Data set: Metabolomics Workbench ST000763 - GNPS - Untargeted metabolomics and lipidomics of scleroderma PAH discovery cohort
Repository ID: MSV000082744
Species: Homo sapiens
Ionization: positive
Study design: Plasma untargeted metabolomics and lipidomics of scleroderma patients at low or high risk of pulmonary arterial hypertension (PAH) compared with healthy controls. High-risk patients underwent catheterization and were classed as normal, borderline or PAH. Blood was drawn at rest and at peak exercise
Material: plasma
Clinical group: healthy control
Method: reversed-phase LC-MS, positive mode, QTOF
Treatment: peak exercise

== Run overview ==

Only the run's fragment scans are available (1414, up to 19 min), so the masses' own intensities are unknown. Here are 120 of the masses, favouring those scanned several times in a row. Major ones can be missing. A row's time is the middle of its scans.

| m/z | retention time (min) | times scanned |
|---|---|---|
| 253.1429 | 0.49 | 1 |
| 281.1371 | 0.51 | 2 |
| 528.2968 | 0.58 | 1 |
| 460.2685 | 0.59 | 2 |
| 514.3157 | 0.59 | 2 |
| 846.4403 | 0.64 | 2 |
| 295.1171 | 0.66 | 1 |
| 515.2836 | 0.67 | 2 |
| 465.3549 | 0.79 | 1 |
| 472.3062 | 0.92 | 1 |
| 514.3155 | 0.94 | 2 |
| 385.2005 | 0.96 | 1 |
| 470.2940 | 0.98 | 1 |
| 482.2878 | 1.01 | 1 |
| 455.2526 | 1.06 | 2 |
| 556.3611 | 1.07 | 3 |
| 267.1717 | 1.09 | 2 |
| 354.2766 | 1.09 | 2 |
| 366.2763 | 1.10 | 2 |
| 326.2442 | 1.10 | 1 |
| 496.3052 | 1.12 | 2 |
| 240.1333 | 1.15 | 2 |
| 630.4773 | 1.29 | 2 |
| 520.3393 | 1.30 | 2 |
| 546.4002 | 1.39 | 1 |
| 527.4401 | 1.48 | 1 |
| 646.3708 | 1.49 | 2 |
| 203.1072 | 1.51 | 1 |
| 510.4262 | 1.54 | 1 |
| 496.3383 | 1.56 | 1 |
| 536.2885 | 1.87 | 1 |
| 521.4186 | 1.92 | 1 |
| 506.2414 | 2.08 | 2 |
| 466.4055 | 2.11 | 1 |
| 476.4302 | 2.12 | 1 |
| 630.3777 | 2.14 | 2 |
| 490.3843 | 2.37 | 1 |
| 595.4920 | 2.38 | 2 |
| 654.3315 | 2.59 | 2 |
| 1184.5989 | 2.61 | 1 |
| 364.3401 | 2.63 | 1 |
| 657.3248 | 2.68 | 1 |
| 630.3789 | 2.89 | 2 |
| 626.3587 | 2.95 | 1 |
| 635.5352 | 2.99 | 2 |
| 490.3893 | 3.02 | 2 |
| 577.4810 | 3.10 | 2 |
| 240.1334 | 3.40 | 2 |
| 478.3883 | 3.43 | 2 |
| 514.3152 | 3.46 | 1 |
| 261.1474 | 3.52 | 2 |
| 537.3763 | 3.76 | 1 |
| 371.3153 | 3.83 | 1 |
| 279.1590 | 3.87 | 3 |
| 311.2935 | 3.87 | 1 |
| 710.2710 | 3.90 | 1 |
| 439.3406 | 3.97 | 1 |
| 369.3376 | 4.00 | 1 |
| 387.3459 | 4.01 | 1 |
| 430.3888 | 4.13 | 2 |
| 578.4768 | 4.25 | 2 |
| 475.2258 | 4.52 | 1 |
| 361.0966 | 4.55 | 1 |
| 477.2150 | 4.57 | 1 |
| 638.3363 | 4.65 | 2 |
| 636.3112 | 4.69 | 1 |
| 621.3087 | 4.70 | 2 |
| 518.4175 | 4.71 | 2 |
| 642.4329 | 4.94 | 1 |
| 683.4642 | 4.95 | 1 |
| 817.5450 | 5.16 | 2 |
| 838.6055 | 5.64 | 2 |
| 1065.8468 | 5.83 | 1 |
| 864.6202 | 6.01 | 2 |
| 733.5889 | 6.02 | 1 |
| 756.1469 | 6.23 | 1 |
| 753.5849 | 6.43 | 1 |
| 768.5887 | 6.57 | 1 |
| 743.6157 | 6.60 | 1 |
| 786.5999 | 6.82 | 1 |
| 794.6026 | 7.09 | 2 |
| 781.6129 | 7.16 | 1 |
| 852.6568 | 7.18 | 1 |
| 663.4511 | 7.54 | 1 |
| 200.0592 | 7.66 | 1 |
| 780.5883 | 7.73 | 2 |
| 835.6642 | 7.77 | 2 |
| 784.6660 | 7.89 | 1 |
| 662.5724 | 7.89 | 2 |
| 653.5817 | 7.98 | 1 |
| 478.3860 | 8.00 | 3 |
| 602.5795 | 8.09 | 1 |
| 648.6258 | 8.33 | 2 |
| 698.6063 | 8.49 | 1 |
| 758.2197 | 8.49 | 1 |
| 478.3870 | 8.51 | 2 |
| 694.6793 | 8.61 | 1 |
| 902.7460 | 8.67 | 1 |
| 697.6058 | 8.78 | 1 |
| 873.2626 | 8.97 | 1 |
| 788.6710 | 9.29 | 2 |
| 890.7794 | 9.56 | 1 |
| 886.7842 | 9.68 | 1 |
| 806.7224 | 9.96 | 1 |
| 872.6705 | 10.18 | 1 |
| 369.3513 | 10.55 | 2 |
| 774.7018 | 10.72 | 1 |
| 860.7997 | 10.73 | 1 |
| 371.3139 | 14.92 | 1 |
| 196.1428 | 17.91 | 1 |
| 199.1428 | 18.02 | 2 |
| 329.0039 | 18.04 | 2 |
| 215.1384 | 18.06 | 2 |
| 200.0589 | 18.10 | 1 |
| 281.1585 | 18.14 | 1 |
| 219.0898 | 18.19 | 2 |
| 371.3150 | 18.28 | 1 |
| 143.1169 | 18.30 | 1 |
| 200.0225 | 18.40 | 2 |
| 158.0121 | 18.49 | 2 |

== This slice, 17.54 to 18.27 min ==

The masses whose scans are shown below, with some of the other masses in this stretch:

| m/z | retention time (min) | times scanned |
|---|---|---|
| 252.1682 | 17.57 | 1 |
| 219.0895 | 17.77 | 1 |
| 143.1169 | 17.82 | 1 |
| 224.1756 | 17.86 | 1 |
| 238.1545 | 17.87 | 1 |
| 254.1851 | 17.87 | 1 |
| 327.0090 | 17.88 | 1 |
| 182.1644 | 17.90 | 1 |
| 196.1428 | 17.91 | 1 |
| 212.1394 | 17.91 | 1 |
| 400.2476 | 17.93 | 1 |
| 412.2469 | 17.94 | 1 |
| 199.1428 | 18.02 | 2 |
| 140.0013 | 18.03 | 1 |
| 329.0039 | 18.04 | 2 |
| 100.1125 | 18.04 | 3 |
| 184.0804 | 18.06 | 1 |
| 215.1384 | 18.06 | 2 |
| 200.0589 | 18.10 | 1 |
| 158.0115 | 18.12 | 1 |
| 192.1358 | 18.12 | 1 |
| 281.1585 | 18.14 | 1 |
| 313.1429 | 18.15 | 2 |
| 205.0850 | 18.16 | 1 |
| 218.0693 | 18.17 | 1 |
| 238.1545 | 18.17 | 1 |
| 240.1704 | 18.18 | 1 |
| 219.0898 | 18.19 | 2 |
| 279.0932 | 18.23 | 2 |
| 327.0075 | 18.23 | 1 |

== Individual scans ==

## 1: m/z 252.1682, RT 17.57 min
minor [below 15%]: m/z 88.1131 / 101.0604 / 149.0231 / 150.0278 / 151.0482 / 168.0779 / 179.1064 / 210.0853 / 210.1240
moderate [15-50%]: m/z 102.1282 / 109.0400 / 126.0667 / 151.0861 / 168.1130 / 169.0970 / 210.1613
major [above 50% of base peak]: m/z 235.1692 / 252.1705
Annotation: Fragments with one fitting formula: 102.1282 C6H16N+, 101.0604 C5H9O2+, 88.1131 C5H14N+. No formula scored well. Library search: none.

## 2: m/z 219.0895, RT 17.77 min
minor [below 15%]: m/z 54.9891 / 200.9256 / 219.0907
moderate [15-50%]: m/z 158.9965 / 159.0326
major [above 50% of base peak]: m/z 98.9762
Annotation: Reads as metal adduct ion.

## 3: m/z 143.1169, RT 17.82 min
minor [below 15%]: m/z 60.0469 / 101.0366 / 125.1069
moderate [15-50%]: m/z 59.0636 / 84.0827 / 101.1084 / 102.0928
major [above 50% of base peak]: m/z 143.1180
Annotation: Ion formula C7H15N2O+; adduct and structure open.

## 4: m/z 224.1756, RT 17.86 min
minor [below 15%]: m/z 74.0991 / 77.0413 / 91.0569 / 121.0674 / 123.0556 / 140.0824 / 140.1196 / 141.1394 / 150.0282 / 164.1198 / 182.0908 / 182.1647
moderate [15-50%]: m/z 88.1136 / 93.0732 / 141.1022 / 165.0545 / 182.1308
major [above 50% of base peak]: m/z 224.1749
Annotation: Losses from the precursor: C2H2O to 182.1647. Fragments with one fitting formula: 141.1394 C8H17N2+. No formula scored well. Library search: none.

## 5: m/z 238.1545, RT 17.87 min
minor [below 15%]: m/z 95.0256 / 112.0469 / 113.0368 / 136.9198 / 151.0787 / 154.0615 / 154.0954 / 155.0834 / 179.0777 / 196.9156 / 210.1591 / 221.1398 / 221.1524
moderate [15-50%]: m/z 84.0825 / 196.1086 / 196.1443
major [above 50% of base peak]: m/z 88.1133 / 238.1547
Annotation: Tentative composition C12H20N3O2+. Another ion of the same compound would help confirm this.

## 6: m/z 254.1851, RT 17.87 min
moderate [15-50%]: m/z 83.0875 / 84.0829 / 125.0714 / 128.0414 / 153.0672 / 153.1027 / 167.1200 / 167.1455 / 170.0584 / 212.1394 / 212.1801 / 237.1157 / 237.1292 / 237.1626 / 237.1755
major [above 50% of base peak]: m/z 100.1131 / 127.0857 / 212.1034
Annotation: Losses from the precursor: C3H6 to 212.1394. Fragments with one fitting formula: 125.0714 C6H9N2O+, 100.1131 C6H14N+. No formula scored well. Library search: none.

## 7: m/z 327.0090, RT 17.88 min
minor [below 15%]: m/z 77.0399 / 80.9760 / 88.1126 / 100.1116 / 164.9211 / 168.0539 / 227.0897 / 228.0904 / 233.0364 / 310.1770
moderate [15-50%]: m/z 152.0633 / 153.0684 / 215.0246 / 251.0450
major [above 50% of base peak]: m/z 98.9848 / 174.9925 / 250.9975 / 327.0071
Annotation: Tentative composition C9H19Cl3O4P+. A better scan would help confirm this.

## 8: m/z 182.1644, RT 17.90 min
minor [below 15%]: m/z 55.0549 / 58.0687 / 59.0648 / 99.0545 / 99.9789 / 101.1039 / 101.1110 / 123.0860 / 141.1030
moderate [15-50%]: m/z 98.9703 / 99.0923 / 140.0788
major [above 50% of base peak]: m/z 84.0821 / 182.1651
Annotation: Tentative composition C10H20N3+. A better scan would help confirm this.

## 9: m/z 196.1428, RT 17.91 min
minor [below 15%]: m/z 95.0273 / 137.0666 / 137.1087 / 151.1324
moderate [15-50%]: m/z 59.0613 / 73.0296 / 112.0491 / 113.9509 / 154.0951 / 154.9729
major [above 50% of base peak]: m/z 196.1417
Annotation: Fragments with one fitting formula: 59.0613 C2H7N2+. No formula scored well. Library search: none.

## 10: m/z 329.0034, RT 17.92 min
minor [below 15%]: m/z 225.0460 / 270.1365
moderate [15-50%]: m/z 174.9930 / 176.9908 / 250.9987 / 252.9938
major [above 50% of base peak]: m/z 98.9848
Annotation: Tentative composition C9H19Cl3O4P+. The selected precursor is its M+2 isotope peak.

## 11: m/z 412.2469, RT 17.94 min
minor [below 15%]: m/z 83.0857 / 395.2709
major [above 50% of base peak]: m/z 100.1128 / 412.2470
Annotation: Tentative composition C25H34NO4+. A better scan would help confirm this.
Fragment ions: m/z 83.0857 C6H11+ | m/z 100.1128 C6H14N+ | m/z 412.2470 precursor

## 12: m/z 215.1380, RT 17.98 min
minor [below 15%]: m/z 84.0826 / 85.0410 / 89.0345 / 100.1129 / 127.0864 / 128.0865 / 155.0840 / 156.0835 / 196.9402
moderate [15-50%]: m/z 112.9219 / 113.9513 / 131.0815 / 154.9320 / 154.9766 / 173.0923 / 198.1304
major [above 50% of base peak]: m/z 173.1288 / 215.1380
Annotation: Tentative composition C10H19N2O3+. Another ion of the same compound would help confirm this.

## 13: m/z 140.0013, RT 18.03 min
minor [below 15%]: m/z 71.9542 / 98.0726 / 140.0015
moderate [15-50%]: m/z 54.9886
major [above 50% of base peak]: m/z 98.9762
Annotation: Reads as inorganic or metal-containing ion.

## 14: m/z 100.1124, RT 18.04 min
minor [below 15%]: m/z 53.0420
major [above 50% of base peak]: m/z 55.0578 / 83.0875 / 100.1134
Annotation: Ion formula C6H14N+; adduct and structure open.

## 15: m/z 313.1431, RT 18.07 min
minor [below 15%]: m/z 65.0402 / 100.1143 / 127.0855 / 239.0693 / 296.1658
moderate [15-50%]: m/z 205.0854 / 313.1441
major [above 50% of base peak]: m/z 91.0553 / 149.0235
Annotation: [M+H]+ of C19H20O4; probably Benzyl butyl phthalate, CCCCOC(=O)c1ccccc1C(=O)OCc1ccccc1 or a near isomer.
Chance of each structure for C19H20O4 [M+H]+: Benzyl butyl phthalate, CCCCOC(=O)c1ccccc1C(=O)OCc1ccccc1 (45%) | not listed (55%)
Fragment ions: m/z 91.0553 C7H7+ | m/z 149.0235 C8H5O3+ (C11H16O lost) | m/z 205.0854 C12H13O3+ (C7H8O lost) | m/z 313.1441 precursor

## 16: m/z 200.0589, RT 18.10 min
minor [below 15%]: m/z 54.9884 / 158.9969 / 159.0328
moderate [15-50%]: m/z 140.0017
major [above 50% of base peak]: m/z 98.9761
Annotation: Likely calcium adduct ion: CaC7H14NO3+.

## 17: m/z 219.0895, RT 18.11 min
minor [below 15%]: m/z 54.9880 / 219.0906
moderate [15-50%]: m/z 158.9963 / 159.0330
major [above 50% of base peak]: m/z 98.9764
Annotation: Reads as metal adduct ion.

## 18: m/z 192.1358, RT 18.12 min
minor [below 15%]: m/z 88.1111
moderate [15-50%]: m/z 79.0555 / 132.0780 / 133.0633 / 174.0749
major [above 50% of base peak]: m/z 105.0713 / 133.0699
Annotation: Losses from the precursor: C3H9N to 133.0633. Fragments with one fitting formula: 88.1111 C5H14N+. No formula scored well. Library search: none.

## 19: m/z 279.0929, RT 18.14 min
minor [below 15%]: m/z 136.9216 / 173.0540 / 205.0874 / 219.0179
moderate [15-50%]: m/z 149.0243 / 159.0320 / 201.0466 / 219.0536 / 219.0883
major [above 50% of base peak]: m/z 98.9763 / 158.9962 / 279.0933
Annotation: Ion formula C18H16OP+; adduct and structure open. Some main peaks are unassigned, so the spectrum may be mixed.

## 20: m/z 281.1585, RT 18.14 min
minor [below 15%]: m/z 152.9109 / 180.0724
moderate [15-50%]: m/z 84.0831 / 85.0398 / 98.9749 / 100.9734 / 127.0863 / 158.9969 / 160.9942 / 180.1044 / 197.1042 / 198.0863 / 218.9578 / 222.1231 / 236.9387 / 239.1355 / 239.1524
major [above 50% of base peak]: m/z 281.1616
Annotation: Fragments with one fitting formula: 85.0398 C3H5N2O+. No formula scored well. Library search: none.

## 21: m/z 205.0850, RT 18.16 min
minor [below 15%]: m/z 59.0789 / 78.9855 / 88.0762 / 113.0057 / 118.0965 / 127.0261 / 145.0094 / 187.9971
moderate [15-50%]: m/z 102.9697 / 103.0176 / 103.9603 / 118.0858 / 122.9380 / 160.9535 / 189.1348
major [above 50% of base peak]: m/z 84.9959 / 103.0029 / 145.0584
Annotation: Fragments with one fitting formula: 118.0965 C4H12N3O+, 88.0762 C4H10NO+. No formula scored well. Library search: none.

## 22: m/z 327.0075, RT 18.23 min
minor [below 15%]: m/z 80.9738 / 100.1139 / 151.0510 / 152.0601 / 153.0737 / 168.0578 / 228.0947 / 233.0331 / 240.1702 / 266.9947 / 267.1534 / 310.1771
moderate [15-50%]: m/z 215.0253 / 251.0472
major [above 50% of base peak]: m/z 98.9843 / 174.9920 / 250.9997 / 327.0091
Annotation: C9H19Cl3O4P+; most likely C9H18Cl3O4P as [M+H]+. No structure assigned.
Chance of each structure for C9H18Cl3O4P [M+H]+: Tris(1-chloro-2-propyl)phosphate, CC(CCl)OP(=O)(OC(C)CCl)OC(C)CCl (15%) | Tris(3-chloropropyl) phosphate, O=P(OCCCCl)(OCCCCl)OCCCCl (3%) | not listed (82%)

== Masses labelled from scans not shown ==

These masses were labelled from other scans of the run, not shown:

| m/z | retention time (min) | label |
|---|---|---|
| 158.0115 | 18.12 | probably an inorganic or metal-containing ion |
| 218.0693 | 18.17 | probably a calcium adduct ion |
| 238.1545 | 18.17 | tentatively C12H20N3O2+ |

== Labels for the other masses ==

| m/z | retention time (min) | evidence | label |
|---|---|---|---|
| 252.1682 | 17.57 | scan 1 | no label |
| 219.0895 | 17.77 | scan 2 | probably a metal adduct ion |
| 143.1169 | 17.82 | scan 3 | probably C7H15N2O+ |
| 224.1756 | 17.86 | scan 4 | no label |
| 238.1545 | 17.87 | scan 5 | tentatively C12H20N3O2+ |
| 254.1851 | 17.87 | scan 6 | no label |
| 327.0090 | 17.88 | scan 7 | tentatively C9H19Cl3O4P+ |
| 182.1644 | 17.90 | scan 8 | tentatively C10H20N3+ |
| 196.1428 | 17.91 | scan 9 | no label |
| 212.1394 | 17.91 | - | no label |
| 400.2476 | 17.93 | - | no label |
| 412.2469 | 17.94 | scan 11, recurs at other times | tentatively C25H34NO4+ (perhaps background, or a peak's tail) |
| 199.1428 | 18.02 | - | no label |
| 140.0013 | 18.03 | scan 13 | probably an inorganic or metal-containing ion |
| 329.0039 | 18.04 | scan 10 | perhaps an isotope peak of C9H19Cl3O4P+ |
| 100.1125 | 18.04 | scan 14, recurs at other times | probably C6H14N+ (perhaps background, or a peak's tail) |
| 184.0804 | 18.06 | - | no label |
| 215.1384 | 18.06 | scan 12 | tentatively C10H19N2O3+ |
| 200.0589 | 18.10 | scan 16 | probably a calcium adduct ion |
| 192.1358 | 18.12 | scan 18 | no label |
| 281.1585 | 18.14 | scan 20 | no label |
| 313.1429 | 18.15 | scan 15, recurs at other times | likely Benzyl butyl phthalate or an isomer, C19H20O4 [M+H]+, usually a lab contaminant (perhaps background, or a peak's tail) |
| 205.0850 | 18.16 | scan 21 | no label |
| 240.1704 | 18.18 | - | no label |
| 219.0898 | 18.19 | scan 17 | probably a metal adduct ion |
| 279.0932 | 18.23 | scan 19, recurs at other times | probably C18H16OP+ (the spectrum may be mixed) (perhaps background, or a peak's tail) |
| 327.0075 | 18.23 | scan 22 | probably C9H18Cl3O4P [M+H]+ |